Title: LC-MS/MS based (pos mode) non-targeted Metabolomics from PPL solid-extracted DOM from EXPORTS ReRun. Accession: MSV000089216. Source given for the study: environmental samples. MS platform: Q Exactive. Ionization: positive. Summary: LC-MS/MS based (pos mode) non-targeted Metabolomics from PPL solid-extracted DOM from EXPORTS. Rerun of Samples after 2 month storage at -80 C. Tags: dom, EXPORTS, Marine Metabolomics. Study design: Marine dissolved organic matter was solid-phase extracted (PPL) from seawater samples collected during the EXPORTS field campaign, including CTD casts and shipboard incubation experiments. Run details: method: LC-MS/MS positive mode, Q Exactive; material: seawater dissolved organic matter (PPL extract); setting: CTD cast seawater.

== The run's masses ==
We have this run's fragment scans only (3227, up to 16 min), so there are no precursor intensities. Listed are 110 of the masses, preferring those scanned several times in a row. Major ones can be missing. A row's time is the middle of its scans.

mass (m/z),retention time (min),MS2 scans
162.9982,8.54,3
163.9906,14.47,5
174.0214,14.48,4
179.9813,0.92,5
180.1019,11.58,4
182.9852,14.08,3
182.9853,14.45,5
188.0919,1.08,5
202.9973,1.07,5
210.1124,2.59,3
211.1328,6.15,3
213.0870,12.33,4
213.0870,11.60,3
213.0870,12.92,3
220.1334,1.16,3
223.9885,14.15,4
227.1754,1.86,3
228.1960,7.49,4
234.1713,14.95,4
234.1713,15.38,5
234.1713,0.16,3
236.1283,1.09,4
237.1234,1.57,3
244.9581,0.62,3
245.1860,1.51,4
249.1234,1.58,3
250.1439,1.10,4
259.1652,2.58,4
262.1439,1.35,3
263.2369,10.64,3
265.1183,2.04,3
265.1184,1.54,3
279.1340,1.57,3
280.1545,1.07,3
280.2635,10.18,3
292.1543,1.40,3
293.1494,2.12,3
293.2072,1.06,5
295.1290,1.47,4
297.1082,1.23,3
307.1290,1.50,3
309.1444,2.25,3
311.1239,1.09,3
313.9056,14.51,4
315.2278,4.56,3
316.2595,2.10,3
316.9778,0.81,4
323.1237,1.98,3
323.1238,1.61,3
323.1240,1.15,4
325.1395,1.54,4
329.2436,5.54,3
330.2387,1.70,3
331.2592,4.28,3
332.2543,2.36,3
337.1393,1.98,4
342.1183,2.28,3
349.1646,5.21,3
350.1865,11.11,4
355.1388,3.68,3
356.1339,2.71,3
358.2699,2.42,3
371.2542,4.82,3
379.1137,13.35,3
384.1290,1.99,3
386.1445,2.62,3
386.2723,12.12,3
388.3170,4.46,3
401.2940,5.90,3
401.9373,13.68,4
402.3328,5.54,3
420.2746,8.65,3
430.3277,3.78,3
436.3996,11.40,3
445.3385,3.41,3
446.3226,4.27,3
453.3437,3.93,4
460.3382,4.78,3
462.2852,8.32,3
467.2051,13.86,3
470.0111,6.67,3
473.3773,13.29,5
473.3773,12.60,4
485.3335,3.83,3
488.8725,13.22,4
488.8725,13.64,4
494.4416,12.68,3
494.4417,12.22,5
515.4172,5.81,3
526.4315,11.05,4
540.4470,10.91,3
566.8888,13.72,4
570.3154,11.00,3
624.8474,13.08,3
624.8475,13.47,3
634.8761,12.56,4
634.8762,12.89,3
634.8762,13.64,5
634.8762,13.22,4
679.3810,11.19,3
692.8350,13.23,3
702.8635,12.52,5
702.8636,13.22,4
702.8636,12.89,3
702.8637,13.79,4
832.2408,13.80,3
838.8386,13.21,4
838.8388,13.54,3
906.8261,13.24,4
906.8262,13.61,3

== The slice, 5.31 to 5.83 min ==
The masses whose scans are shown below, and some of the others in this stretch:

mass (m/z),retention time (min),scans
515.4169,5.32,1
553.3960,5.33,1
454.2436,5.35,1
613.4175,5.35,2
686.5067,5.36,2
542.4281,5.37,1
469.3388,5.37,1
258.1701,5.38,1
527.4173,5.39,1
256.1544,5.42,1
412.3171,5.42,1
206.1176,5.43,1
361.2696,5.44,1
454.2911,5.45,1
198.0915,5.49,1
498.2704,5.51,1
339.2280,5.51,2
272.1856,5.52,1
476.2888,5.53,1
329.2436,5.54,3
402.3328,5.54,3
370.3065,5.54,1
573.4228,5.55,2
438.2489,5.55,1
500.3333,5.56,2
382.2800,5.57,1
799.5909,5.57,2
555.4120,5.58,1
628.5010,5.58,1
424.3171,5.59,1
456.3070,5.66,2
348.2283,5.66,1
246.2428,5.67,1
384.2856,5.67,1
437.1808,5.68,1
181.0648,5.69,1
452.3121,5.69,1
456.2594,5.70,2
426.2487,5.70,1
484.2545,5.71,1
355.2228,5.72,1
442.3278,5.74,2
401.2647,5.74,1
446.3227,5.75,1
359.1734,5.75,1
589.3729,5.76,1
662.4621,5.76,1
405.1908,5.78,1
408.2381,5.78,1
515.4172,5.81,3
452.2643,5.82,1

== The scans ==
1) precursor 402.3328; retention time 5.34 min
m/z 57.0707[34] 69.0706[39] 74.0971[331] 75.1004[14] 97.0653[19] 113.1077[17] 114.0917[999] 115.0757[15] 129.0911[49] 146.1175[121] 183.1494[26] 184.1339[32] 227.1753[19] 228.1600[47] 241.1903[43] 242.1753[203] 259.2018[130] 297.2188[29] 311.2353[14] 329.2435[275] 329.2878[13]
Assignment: Fragments with one fitting formula: 146.1175 C7H16NO2+, 114.0917 C6H12NO+, 74.0971 C4H12N+. Candidate ion formulas, none certain: C21H44N3O4+ 0.12. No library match.

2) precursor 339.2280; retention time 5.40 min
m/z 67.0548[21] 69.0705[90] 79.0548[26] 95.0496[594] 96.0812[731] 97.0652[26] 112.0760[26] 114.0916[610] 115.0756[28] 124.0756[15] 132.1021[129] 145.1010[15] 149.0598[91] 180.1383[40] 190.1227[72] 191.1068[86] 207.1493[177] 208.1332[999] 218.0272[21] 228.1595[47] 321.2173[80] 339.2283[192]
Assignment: Composition C18H31N2O4+; not identified further.
Fragment ions: 339.2283 = precursor; 321.2173 = C18H29N2O3+ (H2O lost); 228.1595 = C12H22NO3+; 208.1332 = C12H18NO2+; 207.1493 = C12H19N2O+; 191.1068 = C12H15O2+; 190.1227 = C12H16NO+; 180.1383 = C11H18NO+; 149.0598 = C9H9O2+; 132.1021 = C6H14NO2+; 114.0916 = C6H12NO+; 96.0812 = C6H10N+; 95.0496 = C6H7O+; 69.0705 = C5H9+

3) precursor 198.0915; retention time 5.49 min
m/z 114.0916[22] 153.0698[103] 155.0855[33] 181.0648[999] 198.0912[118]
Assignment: Composition C13H12NO+; not identified further.
Fragment ions: 198.0912 = precursor; 181.0648 = C13H9O+ (NH3 lost); 153.0698 = C12H9+ (CH3NO lost)

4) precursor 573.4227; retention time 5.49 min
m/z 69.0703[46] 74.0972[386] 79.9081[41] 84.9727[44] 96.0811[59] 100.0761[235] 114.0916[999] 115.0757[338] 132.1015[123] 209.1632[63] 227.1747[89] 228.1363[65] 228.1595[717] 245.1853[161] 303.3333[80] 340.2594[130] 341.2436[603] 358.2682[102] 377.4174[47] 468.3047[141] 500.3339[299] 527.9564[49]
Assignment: C29H57N4O7+; most likely C29H53N3O7 as [M+NH4]+. No structure assigned. This scan alone may not settle the call.
Candidates for C29H53N3O7 [M+NH4]+, with the chance of each: COC(=O)CCCCCNC(=O)CCCCCNC(=O)CCCCCNC(=O)CCCCC(=O)OC(C)(C)C (in silico) 0.11; none of these 0.89
Fragment ions: 500.3339 = C25H46N3O7+ (C4H11N lost); 341.2436 = C18H33N2O4+; 228.1595 = C12H22NO3+; 132.1015 = C6H14NO2+; 115.0757 = C6H11O2+; 114.0916 = C6H12NO+; 100.0761 = C5H10NO+; 96.0811 = C6H10N+; 74.0972 = C4H12N+; 69.0703 = C5H9+

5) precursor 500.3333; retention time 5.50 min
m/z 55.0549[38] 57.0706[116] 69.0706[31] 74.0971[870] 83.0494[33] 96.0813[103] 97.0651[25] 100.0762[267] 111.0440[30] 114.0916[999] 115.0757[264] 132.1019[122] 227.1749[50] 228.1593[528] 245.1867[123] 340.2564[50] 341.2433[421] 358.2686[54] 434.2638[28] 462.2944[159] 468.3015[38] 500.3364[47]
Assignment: C25H46N3O7+; most likely C25H45N3O7 as [M+H]+. No structure assigned. This scan alone may not settle the call.
Candidates for C25H45N3O7 [M+H]+, with the chance of each: COC(=O)CCCCC(=O)NCCCCCC(=O)NCCCCCC(=O)NCCCCCC(=O)O (in silico) 0.11; none of these 0.89
Fragment ions: 500.3364 = precursor; 245.1867 = C12H25N2O3+; 228.1593 = C12H22NO3+; 132.1019 = C6H14NO2+; 115.0757 = C6H11O2+; 114.0916 = C6H12NO+; 100.0762 = C5H10NO+; 96.0813 = C6H10N+; 74.0971 = C4H12N+; 57.0706 = C4H9+

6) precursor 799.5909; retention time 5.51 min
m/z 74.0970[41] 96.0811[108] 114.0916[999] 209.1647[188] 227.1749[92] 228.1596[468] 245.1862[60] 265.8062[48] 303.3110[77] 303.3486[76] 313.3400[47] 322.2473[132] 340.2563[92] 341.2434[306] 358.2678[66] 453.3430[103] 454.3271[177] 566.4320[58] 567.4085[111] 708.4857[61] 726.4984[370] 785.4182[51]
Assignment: Fragments with one fitting formula: 114.0916 C6H12NO+, 96.0811 C6H10N+. Formula: undetermined. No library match.

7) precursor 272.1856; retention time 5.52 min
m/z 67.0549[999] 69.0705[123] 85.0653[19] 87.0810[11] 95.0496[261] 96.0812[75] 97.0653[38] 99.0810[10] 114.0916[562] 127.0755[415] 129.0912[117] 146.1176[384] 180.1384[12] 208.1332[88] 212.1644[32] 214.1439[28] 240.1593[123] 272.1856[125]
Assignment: Composition C14H26NO4+; not identified further. Class: Fatty Acyls.
Fragment ions: 272.1856 = precursor; 240.1593 = C13H22NO3+ (CH4O lost); 208.1332 = C12H18NO2+; 146.1176 = C7H16NO2+; 129.0912 = C7H13O2+; 127.0755 = C7H11O2+; 114.0916 = C6H12NO+; 96.0812 = C6H10N+; 95.0496 = C6H7O+; 69.0705 = C5H9+; 67.0549 = C5H7+

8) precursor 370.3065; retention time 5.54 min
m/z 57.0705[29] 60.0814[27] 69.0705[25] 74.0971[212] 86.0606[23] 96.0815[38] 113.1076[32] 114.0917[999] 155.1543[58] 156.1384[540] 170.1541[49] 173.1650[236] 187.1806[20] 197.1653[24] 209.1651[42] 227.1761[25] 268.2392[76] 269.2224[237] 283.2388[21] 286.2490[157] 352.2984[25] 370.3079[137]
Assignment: Composition C20H40N3O3+; not identified further. Class: Fatty Acyls.
Fragment ions: 370.3079 = precursor; 286.2490 = C15H32N3O2+ (C5H8O lost); 269.2224 = C15H29N2O2+; 268.2392 = C15H30N3O+; 209.1651 = C12H21N2O+; 173.1650 = C9H21N2O+; 170.1541 = C10H20NO+; 156.1384 = C9H18NO+; 155.1543 = C9H19N2+; 114.0917 = C6H12NO+; 74.0971 = C4H12N+

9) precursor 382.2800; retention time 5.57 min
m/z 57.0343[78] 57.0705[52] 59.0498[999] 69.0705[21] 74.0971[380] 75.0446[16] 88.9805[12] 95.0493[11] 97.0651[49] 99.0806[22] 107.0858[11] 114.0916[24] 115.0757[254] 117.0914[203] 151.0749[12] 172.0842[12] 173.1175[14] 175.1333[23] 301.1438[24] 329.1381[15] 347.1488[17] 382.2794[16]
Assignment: Composition C18H40NO7+; not identified further.
Fragment ions: 382.2794 = precursor; 117.0914 = C6H13O2+; 115.0757 = C6H11O2+; 97.0651 = C6H9O+; 59.0498 = C3H7O+; 57.0705 = C4H9+; 57.0343 = C3H5O+

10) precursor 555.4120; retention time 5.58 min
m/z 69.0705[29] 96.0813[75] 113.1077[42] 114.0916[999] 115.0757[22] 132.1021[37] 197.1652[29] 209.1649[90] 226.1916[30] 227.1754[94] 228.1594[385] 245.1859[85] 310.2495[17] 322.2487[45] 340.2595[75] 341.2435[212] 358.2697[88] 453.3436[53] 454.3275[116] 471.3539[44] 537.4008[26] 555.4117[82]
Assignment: C29H55N4O6+; most likely C29H54N4O6 as [M+H]+. No structure assigned.
Candidates for C29H54N4O6 [M+H]+, with the chance of each: CCCCC(=O)NCCCCCC(=O)NCCCCCC(=O)NCCCCCC(=O)NCCCCCC(=O)O (in silico) 0.16; none of these 0.84
Fragment ions: 555.4117 = precursor; 454.3275 = C24H44N3O5+; 453.3436 = C24H45N4O4+; 341.2435 = C18H33N2O4+; 340.2595 = C18H34N3O3+; 245.1859 = C12H25N2O3+; 228.1594 = C12H22NO3+; 227.1754 = C12H23N2O2+; 209.1649 = C12H21N2O+; 114.0916 = C6H12NO+; 113.1077 = C6H13N2+; 96.0813 = C6H10N+

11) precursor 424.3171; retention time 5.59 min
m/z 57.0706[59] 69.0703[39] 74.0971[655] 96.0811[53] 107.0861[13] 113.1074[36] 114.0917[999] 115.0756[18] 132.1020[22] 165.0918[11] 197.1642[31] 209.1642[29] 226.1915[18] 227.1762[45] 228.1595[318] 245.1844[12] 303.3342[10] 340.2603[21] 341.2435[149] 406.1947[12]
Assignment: Composition C23H42N3O4+; not identified further. This ion alone may not settle the call.
Fragment ions: 341.2435 = C18H33N2O4+ (C5H9N lost); 228.1595 = C12H22NO3+; 227.1762 = C12H23N2O2+; 114.0917 = C6H12NO+; 96.0811 = C6H10N+; 74.0971 = C4H12N+; 57.0706 = C4H9+

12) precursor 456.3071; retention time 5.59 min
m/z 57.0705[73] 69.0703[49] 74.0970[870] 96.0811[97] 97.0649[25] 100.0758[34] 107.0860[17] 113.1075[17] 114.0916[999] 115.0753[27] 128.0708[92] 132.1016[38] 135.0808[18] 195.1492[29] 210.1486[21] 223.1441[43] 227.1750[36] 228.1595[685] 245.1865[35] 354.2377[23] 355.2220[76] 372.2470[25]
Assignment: Tentative composition C23H42N3O6+.
Fragment ions: 228.1595 = C12H22NO3+; 223.1441 = C12H19N2O2+; 128.0708 = C6H10NO2+; 114.0916 = C6H12NO+; 96.0811 = C6H10N+; 74.0970 = C4H12N+; 69.0703 = C5H9+; 57.0705 = C4H9+

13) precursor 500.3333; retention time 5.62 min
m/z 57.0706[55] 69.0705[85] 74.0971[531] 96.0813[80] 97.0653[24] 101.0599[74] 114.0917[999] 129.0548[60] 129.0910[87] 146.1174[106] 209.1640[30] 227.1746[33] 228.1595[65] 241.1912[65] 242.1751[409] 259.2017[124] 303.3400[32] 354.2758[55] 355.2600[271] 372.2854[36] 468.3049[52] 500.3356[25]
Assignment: C25H46N3O7+; most likely C25H45N3O7 as [M+H]+. No structure assigned.
Fragment ions: 500.3356 = precursor; 355.2600 = C19H35N2O4+; 354.2758 = C19H36N3O3+; 259.2017 = C13H27N2O3+; 242.1751 = C13H24NO3+; 241.1912 = C13H25N2O2+; 228.1595 = C12H22NO3+; 146.1174 = C7H16NO2+; 129.0910 = C7H13O2+; 129.0548 = C6H9O3+; 114.0917 = C6H12NO+; 101.0599 = C5H9O2+; 96.0813 = C6H10N+; 74.0971 = C4H12N+; 69.0705 = C5H9+; 57.0706 = C4H9+

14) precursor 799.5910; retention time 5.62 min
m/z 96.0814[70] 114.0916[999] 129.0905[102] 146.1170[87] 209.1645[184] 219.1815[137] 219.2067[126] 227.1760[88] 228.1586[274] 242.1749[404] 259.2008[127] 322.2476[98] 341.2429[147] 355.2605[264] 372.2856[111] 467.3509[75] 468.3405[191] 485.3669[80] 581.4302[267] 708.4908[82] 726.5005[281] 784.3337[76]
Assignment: Fragments with one fitting formula: 114.0916 C6H12NO+, 96.0814 C6H10N+. Formula: undetermined. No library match.

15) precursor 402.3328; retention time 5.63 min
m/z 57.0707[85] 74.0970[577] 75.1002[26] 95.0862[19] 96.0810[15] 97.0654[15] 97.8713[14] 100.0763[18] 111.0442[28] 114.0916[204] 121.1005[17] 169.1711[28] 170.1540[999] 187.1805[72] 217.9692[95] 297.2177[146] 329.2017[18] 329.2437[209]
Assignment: Fragments with one fitting formula: 170.1540 C10H20NO+, 114.0916 C6H12NO+, 74.0970 C4H12N+. Candidate ion formulas, none certain: C21H44N3O4+ 0.20. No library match.

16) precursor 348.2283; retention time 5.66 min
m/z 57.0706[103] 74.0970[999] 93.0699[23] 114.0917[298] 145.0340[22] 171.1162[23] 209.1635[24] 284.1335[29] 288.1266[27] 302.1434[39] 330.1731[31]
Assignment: Candidate ion formulas, none certain: C19H30N3O3+ 0.66. Top candidate: [M+H]+ of C19H29N3O3. Under C19H30N3O3+: peaks explained: 114.0917 C6H12NO+, 74.0970 C4H12N+, 57.0706 C4H9+. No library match.

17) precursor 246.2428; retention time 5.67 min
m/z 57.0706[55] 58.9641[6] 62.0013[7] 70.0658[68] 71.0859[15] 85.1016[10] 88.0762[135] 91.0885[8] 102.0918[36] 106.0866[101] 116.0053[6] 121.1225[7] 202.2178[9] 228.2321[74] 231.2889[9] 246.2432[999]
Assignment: Composition C14H32NO2+; not identified further.
Fragment ions: 246.2432 = precursor; 228.2321 = C14H30NO+ (H2O lost); 202.2178 = C12H28NO+ (C2H4O lost); 85.1016 = C6H13+; 71.0859 = C5H11+; 57.0706 = C4H9+

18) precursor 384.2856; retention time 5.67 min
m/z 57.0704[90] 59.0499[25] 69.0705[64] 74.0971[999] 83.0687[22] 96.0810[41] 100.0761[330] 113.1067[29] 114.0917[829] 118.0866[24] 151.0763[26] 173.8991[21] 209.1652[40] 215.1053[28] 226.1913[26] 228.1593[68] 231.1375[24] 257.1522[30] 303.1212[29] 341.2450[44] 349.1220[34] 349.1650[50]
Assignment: Candidate ion formulas, none certain: C20H38N3O4+ 0.61. Top candidate: [M+H]+ of C20H37N3O4. Under C20H38N3O4+: assigned ions: 341.2450 C18H33N2O4+, 228.1593 C12H22NO3+, 114.0917 C6H12NO+, 100.0761 C5H10NO+, 96.0810 C6H10N+, 74.0971 C4H12N+, 69.0705 C5H9+, 57.0704 C4H9+. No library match.

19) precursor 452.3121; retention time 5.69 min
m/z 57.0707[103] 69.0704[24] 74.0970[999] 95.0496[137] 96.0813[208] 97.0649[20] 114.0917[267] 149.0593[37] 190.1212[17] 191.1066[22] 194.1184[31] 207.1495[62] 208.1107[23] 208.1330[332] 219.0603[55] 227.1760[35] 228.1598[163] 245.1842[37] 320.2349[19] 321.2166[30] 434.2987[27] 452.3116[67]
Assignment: Composition C24H42N3O5+; not identified further.
Fragment ions: 452.3116 = precursor; 228.1598 = C12H22NO3+; 208.1330 = C12H18NO2+; 207.1495 = C12H19N2O+; 114.0917 = C6H12NO+; 96.0813 = C6H10N+; 95.0496 = C6H7O+; 74.0970 = C4H12N+; 57.0707 = C4H9+

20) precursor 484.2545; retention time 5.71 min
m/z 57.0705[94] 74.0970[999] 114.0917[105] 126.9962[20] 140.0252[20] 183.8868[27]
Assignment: Fragments with one fitting formula: 114.0917 C6H12NO+, 74.0970 C4H12N+, 57.0705 C4H9+. Formula: undetermined. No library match.

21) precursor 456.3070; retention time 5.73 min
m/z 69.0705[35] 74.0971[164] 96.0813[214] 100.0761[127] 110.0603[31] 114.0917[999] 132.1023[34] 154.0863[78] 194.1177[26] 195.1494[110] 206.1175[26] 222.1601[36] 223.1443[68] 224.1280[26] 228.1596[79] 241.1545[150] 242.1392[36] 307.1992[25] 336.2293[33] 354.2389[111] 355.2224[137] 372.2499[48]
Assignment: Best formula C23H41N3O6 as [M+H]+; not identified further.
Fragment ions: 372.2499 = C18H34N3O5+ (C5H8O lost); 354.2389 = C18H32N3O4+; 241.1545 = C12H21N2O3+; 228.1596 = C12H22NO3+; 223.1443 = C12H19N2O2+; 195.1494 = C11H19N2O+; 154.0863 = C8H12NO2+; 114.0917 = C6H12NO+; 100.0761 = C5H10NO+; 96.0813 = C6H10N+; 74.0971 = C4H12N+

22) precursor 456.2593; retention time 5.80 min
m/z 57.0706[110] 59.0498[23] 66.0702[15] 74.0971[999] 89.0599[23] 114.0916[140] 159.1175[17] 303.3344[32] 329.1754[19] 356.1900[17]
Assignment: Fragments with one fitting formula: 114.0916 C6H12NO+, 74.0971 C4H12N+. Candidate ion formulas, none certain: C23H38NO8+ 0.84. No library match.

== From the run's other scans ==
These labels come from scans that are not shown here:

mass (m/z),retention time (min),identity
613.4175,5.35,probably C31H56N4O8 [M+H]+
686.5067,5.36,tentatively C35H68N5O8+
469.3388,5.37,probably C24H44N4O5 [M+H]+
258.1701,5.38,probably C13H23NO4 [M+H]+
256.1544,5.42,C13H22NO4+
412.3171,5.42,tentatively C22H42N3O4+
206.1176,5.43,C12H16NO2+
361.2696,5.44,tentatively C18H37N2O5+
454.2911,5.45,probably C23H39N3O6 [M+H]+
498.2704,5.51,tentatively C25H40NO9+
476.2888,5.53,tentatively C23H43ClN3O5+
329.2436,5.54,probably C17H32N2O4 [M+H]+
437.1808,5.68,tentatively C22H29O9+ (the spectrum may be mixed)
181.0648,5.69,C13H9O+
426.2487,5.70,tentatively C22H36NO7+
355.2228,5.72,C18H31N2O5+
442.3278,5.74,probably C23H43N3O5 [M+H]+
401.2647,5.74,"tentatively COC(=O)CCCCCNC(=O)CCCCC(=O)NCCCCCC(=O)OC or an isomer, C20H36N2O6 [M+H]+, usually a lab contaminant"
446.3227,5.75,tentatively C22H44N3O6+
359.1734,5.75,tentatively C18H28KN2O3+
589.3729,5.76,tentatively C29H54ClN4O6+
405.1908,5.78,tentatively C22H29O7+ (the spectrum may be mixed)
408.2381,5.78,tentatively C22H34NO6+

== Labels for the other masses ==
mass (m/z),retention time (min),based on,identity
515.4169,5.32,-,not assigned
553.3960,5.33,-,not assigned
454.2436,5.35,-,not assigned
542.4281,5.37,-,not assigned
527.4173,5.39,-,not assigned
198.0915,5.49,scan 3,C13H12NO+
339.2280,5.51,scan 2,C18H31N2O4+
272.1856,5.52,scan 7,C14H26NO4+
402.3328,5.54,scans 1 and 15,not assigned
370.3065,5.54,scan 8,C20H40N3O3+
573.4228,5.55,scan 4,probably C29H53N3O7 [M+NH4]+
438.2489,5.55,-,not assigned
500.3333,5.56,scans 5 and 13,probably C25H45N3O7 [M+H]+
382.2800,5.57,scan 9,C18H40NO7+
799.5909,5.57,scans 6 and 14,not assigned
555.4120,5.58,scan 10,probably C29H54N4O6 [M+H]+
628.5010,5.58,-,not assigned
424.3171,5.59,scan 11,probably C23H42N3O4+
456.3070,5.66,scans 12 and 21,probably C23H41N3O6 [M+H]+
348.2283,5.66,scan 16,not assigned
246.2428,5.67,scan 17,C14H32NO2+
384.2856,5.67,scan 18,not assigned
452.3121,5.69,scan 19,C24H42N3O5+
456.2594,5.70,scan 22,not assigned
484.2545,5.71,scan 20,not assigned
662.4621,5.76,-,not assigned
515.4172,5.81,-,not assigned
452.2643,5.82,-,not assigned